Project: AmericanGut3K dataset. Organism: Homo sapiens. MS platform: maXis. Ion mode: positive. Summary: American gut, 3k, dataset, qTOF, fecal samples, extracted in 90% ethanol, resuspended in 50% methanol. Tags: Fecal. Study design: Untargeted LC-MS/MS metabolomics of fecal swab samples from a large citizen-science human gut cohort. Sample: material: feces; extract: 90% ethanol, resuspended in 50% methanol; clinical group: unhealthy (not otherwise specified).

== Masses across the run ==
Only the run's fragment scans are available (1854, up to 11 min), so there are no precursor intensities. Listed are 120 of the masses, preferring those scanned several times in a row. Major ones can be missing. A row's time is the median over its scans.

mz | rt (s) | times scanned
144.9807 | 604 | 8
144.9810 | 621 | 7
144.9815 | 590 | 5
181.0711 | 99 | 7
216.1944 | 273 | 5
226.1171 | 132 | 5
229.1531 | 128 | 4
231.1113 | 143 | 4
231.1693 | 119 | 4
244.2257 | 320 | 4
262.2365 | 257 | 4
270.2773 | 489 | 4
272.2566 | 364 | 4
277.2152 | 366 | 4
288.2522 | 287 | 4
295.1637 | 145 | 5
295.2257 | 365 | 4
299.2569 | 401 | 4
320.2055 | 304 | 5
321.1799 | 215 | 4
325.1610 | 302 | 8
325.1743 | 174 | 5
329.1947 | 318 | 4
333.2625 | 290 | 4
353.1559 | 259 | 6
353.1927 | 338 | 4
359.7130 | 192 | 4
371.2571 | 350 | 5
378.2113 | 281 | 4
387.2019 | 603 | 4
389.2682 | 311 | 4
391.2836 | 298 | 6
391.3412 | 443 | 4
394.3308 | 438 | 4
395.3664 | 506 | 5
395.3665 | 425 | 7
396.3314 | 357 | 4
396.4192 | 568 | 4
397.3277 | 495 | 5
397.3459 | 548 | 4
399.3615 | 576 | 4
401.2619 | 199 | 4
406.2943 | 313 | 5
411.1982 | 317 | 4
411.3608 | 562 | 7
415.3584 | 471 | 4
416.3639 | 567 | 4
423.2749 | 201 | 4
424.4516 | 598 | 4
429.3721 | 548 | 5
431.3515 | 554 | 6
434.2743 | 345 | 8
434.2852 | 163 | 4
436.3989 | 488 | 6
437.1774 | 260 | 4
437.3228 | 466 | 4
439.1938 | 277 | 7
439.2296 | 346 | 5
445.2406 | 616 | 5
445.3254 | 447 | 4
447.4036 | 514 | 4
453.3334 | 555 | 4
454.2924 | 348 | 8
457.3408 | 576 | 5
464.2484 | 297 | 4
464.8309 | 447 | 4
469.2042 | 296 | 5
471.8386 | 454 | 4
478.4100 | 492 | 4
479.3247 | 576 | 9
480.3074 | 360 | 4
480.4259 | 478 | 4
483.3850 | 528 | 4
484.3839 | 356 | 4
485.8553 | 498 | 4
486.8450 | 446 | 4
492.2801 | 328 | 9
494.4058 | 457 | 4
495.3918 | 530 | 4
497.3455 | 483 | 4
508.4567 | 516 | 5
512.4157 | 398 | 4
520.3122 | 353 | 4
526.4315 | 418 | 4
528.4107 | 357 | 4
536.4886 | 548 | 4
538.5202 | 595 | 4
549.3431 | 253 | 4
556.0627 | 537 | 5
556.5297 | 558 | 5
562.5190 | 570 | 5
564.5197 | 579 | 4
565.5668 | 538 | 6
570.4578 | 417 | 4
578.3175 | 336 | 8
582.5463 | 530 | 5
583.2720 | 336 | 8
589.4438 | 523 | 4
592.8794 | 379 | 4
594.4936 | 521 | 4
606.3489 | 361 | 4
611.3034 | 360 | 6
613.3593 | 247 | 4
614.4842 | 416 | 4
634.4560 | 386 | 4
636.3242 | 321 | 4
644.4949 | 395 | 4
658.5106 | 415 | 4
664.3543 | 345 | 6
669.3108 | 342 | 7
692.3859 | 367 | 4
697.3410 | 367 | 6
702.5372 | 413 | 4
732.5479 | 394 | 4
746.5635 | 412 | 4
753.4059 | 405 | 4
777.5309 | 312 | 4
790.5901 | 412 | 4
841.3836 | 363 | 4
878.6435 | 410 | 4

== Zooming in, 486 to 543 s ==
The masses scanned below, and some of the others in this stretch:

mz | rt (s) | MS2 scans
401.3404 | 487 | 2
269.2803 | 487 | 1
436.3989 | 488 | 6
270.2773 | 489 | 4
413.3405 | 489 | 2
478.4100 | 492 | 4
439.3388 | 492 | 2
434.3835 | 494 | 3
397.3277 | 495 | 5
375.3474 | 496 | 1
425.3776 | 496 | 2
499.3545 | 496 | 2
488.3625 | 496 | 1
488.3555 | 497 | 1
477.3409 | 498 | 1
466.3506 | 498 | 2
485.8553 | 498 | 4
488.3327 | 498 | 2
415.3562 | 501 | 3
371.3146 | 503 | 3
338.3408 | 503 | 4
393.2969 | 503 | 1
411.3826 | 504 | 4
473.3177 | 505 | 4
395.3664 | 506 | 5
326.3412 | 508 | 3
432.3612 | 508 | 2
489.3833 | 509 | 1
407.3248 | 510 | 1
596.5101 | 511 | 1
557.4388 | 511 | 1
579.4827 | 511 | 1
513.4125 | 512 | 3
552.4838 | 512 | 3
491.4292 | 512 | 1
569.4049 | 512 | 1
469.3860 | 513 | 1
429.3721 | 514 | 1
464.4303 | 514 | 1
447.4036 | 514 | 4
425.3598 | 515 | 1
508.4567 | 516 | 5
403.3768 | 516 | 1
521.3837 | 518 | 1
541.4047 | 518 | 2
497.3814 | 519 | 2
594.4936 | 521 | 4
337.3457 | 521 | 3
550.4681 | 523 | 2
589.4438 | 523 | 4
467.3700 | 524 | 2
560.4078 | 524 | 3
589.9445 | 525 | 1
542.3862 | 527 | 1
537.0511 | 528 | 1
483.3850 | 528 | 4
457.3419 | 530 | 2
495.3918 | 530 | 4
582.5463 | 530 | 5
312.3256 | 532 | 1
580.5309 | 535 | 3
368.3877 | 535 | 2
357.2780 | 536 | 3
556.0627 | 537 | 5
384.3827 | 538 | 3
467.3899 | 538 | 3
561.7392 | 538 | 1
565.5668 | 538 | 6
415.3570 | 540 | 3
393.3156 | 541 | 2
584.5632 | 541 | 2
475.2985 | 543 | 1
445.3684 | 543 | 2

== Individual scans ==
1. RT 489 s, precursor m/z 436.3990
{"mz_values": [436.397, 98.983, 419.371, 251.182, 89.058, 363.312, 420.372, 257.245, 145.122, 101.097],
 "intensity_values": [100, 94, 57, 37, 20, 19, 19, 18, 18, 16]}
Tentative composition C24H54NO5+. This scan alone may not settle the call.

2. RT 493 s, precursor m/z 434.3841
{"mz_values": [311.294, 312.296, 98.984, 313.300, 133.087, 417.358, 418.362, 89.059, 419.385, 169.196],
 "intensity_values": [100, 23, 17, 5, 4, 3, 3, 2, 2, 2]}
Composition C24H52NO5+; not identified further. Some main peaks are unassigned, so the spectrum may be mixed.

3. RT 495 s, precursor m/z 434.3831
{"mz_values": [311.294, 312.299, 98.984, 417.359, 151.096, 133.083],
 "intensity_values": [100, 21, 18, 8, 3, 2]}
Composition C24H52NO5+; not identified further. Some main peaks are unassigned, so the spectrum may be mixed.

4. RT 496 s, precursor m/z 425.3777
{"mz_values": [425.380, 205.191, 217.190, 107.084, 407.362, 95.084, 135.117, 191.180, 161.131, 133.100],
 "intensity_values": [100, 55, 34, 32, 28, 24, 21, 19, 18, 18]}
Fragments with one fitting formula: 161.131 C12H17+, 135.117 C10H15+, 133.100 C10H13+.

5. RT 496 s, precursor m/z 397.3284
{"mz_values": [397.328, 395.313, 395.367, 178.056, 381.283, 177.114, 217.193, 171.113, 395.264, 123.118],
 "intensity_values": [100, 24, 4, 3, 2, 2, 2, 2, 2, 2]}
Tentative composition C24H45O4+.

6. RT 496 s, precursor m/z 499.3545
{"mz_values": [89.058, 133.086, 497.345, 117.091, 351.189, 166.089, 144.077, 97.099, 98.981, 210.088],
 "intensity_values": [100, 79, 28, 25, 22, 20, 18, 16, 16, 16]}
Fragments with one fitting formula: 133.086 C6H13O3+, 117.091 C6H13O2+.

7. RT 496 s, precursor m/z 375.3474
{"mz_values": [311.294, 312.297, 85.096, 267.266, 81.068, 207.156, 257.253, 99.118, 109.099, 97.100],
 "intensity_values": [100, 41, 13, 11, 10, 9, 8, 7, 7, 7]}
Fragments with one fitting formula: 97.100 C7H13+.

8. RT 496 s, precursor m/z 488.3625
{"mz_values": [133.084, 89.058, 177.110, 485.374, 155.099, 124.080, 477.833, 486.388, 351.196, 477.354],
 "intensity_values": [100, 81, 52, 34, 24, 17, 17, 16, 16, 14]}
Fragments with one fitting formula: 89.058 C4H9O2+.

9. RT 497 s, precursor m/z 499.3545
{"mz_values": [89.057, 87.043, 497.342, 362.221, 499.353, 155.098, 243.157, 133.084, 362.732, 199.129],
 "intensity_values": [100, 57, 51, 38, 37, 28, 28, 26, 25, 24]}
Fragments with one fitting formula: 87.043 C4H7O2+.

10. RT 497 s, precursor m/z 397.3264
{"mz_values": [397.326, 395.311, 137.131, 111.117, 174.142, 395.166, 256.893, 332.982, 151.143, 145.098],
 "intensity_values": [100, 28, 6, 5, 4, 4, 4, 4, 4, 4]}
Fragments with one fitting formula: 111.117 C8H15+.

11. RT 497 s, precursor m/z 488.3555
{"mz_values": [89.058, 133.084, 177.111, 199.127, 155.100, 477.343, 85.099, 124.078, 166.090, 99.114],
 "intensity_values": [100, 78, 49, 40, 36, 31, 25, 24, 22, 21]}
Tentative composition C26H50NO7+. This scan alone may not settle the call. Estimated probability 0.86.

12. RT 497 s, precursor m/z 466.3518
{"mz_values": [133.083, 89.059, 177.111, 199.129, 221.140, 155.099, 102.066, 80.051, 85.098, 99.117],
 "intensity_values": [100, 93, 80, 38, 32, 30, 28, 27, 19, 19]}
Tentative composition C27H48NO5+. This scan alone may not settle the call.

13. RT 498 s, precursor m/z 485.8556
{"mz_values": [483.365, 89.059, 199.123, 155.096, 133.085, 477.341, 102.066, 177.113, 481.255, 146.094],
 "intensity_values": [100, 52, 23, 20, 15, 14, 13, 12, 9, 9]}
Fragments with one fitting formula: 89.059 C4H9O2+.

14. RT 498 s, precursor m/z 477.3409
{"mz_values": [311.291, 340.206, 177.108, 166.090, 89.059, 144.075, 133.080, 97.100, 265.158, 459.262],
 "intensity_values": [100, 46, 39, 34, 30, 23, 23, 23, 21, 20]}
Tentative composition C25H49O8+. This scan alone may not settle the call.

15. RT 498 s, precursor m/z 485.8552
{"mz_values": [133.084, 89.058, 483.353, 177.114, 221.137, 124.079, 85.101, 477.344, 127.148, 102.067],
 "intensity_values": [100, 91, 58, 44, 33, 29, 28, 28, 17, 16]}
Fragments with one fitting formula: 127.148 C9H19+, 85.101 C6H13+.

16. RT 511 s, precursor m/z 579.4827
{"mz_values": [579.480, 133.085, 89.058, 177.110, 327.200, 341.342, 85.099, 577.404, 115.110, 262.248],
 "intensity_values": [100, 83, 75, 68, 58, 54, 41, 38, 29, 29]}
Tentative composition C32H67O8+. This scan alone may not settle the call. Estimated probability 0.77.
Peak formulas, by exact mass:
- m/z 579.480 precursor
- m/z 327.200 C14H31O8+
- m/z 115.110 C7H15O+
Ranked candidates for C32H66O8 [M+H]+:
- CCCCCCCCCCCCCCCCCCOCCOCCOCCOCCOCCOCCOCCO 0.13
- CCCCCCCCCCOCC(O)COCCOCCOCCOCC(O)COCCCCCCCCCC 0.06
- CCCCCCCCCCCCOCCOCCOCCOCCOCCOCCOCCOCCCCCC 0.03
- CCCCCCCCCCCCCOCCOCCOCCOCCOCCOCCOCCOCC(C)CC 0.03
- CCCCCCCCCCOCCOCCOCCOCCOCCOCCOCCOCCCCCCCC 0.03
- other 0.72

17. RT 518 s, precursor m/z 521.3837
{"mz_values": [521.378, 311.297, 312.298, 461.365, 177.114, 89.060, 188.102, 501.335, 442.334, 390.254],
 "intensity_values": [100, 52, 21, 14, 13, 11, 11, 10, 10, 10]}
Fragments with one fitting formula: 89.060 C4H9O2+.

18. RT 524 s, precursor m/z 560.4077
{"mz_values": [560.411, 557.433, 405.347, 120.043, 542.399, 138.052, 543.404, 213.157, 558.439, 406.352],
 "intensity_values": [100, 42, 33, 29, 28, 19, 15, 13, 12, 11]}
Precursor loses H2O to 542.399.

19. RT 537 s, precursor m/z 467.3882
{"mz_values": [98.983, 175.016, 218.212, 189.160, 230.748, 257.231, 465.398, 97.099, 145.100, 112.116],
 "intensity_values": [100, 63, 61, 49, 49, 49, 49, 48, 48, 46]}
Tentative composition C32H51O2+. This scan alone may not settle the call.

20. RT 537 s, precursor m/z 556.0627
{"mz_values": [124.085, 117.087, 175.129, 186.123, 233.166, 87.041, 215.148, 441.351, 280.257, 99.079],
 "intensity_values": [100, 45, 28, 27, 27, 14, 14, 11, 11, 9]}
Unassigned.

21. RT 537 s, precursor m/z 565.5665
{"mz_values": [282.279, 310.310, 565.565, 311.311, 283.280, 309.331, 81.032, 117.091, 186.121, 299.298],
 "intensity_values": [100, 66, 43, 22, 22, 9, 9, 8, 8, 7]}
Likely N-[2-(hexadecanoylamino)ethyl]octadecanamide, CCCCCCCCCCCCCCCCCC(=O)NCCNC(=O)CCCCCCCCCCCCCCC or a close isomer (C36H72N2O2, [M+H]+). This scan alone may not settle the call. Estimated probability 0.74.
Peak formulas, by exact mass:
- m/z 565.565 precursor
- m/z 310.310 C20H40NO+
- m/z 282.279 C18H36NO+
- m/z 117.091 C6H13O2+
- m/z 81.032 C5H5O+

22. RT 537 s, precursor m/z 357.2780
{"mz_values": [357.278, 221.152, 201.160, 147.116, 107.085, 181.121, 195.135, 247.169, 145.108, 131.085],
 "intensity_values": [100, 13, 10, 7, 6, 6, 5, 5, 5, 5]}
Composition C24H37O2+; not identified further.

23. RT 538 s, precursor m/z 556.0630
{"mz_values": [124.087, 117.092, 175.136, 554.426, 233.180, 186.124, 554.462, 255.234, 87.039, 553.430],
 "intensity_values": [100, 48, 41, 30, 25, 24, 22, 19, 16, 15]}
Unknown.

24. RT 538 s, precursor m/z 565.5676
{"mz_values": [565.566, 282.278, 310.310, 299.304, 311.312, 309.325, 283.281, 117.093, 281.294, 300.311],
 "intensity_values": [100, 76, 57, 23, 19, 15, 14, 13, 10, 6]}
Likely N-[2-(hexadecanoylamino)ethyl]octadecanamide, CCCCCCCCCCCCCCCCCC(=O)NCCNC(=O)CCCCCCCCCCCCCCC or a close isomer (C36H72N2O2, [M+H]+). Estimated probability 0.71.
Peak formulas, by exact mass:
- m/z 565.566 precursor
- m/z 310.310 C20H40NO+
- m/z 309.325 C20H41N2+
- m/z 299.304 C18H39N2O+
- m/z 282.278 C18H36NO+
- m/z 281.294 C18H37N2+

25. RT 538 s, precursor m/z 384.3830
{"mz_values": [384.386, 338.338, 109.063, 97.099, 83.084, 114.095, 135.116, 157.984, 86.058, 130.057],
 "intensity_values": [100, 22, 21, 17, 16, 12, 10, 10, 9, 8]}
Fragments with one fitting formula: 135.116 C10H15+.

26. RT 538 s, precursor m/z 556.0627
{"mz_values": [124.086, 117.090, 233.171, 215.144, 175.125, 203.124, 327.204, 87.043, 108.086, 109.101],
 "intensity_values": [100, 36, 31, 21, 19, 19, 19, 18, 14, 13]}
Fragments with one fitting formula: 124.086 C6H10N3+, 109.101 C8H13+, 87.043 C4H7O2+.

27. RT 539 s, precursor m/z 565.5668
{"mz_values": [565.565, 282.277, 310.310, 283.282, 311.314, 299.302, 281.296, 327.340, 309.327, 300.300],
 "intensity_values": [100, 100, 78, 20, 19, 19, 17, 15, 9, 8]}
Likely N-[2-(hexadecanoylamino)ethyl]octadecanamide, CCCCCCCCCCCCCCCCCC(=O)NCCNC(=O)CCCCCCCCCCCCCCC or a close isomer (C36H72N2O2, [M+H]+). Estimated probability 0.71.
Peak formulas, by exact mass:
- m/z 565.565 precursor
- m/z 310.310 C20H40NO+
- m/z 299.302 C18H39N2O+
- m/z 282.277 C18H36NO+

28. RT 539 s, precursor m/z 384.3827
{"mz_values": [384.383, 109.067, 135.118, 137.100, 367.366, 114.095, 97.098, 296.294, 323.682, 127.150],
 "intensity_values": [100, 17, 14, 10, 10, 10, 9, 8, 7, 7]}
Tentative composition C24H50NO2+.

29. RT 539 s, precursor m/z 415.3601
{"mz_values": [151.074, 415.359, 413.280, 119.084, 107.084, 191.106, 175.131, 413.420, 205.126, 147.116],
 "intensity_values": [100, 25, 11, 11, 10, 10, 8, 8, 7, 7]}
Fragments with one fitting formula: 147.116 C11H15+, 119.084 C9H11+.

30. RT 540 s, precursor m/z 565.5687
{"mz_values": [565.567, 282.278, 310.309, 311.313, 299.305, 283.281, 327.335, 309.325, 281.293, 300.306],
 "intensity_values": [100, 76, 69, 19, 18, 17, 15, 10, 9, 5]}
Likely N-[2-(hexadecanoylamino)ethyl]octadecanamide, CCCCCCCCCCCCCCCCCC(=O)NCCNC(=O)CCCCCCCCCCCCCCC or a close isomer (C36H72N2O2, [M+H]+). Estimated probability 0.72.
Peak formulas, by exact mass:
- m/z 565.567 precursor
- m/z 327.335 C20H43N2O+
- m/z 310.309 C20H40NO+
- m/z 309.325 C20H41N2+
- m/z 299.305 C18H39N2O+
- m/z 282.278 C18H36NO+
- m/z 281.293 C18H37N2+

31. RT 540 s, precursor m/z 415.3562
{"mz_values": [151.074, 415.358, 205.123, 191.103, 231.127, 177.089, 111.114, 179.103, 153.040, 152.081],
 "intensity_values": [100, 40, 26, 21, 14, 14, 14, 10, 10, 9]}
Tentative composition C28H47O2+. Estimated probability 0.60.
Peak formulas, by exact mass:
- m/z 415.358 precursor
- m/z 177.089 C11H13O2+
- m/z 151.074 C9H11O2+
Ranked candidates for C28H46O2 [M+H]+:
- CC(C)=CCCC(C)CCCC(C)CCCC1(C)CCc2cc(O)c(C)c(C)c2O1 0.13
- CC(=CCCC(C)CCCC1(C)CCc2cc(O)c(C)c(C)c2O1)CCCC(C)C 0.08
- CC(C)=CCCC(C)CCCC(C)CCCC1(C)CCc2c(C)c(O)cc(C)c2O1 0.08
- CC(=CCCC(C)CCCC1(C)CCc2c(C)c(O)cc(C)c2O1)CCCC(C)C 0.08
- dehydro-gamma-tocopherol, Cc1c(O)cc2c(c1C)OC(C)(CCCC(C)CCCC(C)CCCC(C)C)C=C2 0.06
- other 0.57

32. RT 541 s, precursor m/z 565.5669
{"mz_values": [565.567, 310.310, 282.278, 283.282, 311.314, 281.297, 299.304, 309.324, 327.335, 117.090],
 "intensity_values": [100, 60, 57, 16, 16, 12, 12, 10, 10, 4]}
Likely N-[2-(hexadecanoylamino)ethyl]octadecanamide, CCCCCCCCCCCCCCCCCC(=O)NCCNC(=O)CCCCCCCCCCCCCCC or a close isomer (C36H72N2O2, [M+H]+). Estimated probability 0.72.
Peak formulas, by exact mass:
- m/z 565.567 precursor
- m/z 327.335 C20H43N2O+
- m/z 310.310 C20H40NO+
- m/z 309.324 C20H41N2+
- m/z 299.304 C18H39N2O+
- m/z 282.278 C18H36NO+
- m/z 117.090 C6H13O2+

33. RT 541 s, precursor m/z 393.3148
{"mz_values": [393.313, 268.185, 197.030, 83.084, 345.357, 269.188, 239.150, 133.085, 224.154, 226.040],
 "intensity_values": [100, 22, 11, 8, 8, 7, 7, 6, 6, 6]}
Tentative composition C28H41O+. This scan alone may not settle the call.

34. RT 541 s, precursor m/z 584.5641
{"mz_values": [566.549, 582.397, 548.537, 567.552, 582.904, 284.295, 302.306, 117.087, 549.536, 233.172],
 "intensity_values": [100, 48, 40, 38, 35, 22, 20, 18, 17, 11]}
Unknown.

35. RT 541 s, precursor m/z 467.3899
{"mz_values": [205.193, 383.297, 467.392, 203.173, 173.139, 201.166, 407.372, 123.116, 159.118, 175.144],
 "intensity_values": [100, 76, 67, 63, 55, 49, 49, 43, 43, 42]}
Fragments with one fitting formula: 123.116 C9H15+.

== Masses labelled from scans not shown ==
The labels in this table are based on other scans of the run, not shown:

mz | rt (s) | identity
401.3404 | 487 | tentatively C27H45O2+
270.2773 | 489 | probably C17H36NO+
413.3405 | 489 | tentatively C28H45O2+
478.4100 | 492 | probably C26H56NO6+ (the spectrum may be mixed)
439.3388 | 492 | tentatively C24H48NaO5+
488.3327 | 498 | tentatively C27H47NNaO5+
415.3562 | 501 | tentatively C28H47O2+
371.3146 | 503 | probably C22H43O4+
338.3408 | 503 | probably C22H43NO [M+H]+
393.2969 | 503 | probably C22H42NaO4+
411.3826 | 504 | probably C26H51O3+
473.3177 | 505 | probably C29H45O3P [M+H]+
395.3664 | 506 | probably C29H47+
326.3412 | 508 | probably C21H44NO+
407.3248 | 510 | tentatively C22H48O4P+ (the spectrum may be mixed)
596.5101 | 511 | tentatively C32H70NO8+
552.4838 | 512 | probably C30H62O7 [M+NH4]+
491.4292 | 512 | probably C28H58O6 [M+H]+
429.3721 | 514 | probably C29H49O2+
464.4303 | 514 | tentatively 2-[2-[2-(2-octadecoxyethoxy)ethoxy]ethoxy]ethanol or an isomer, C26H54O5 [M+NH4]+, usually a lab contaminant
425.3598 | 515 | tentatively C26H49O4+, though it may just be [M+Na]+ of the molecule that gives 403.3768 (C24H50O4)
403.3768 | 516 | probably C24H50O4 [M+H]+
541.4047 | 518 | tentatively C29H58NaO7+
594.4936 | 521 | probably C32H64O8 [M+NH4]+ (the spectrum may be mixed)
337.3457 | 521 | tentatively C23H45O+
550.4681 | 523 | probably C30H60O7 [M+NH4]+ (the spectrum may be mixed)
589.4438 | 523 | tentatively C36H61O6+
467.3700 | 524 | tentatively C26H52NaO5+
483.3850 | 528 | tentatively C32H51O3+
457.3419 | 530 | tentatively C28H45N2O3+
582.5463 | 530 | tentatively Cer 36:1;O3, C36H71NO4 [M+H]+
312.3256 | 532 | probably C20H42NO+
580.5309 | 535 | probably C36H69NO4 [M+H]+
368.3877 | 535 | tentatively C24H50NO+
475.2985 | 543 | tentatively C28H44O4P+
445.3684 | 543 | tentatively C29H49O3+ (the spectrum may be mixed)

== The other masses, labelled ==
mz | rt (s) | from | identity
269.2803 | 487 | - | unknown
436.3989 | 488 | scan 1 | tentatively C24H54NO5+
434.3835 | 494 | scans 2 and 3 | probably C24H52NO5+ (the spectrum may be mixed)
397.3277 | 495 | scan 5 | tentatively C24H45O4+
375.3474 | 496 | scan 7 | unknown
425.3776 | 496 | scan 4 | unknown
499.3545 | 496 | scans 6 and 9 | unknown
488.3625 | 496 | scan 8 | unknown
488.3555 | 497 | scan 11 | tentatively C26H50NO7+
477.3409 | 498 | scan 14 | tentatively C25H49O8+
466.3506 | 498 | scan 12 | tentatively C27H48NO5+
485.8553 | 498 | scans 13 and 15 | unknown
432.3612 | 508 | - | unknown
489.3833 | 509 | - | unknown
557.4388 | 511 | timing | probably [M+Na]+ of the molecule that gives 552.4838 (C30H62O7)
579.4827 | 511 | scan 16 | tentatively C32H67O8+
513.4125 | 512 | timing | probably [M+Na]+ of the molecule that gives 491.4292 (C28H58O6)
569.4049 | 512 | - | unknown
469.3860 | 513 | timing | probably [M+Na]+ of the molecule that gives 464.4303 (C26H54O5), usually a lab contaminant
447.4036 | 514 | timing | probably [M+H]+ of the molecule that gives 464.4303 (C26H54O5), usually a lab contaminant
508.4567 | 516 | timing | probably [M+NH4]+ of the molecule that gives 491.4292 (C28H58O6)
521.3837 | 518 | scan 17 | unknown
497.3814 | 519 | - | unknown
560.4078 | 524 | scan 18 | unknown
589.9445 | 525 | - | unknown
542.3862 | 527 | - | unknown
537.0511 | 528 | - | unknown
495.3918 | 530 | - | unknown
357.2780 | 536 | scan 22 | probably C24H37O2+
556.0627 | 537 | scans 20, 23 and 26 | unknown
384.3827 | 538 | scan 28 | tentatively C24H50NO2+
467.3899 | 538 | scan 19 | tentatively C32H51O2+
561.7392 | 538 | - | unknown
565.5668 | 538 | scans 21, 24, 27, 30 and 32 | likely N-[2-(hexadecanoylamino)ethyl]octadecanamide or an isomer, C36H72N2O2 [M+H]+, usually a lab contaminant
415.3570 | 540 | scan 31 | tentatively C28H47O2+
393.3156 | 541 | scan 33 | tentatively C28H41O+
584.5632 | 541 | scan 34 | unknown

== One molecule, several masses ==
- At 512 s, 2 masses probably come from one molecule, C30H62O7: 552.4838 [M+NH4]+ and 557.4388 [M+Na]+.
- At 512 s, 3 masses probably come from one molecule, C28H58O6: 491.4292 [M+H]+, 513.4125 [M+Na]+ and 508.4567 [M+NH4]+.
- At 514 s, 3 masses probably come from one molecule, tentatively 2-[2-[2-(2-octadecoxyethoxy)ethoxy]ethoxy]ethanol or an isomer (C26H54O5), usually a lab contaminant: 464.4303 [M+NH4]+, 447.4036 [M+H]+ and 469.3860 [M+Na]+.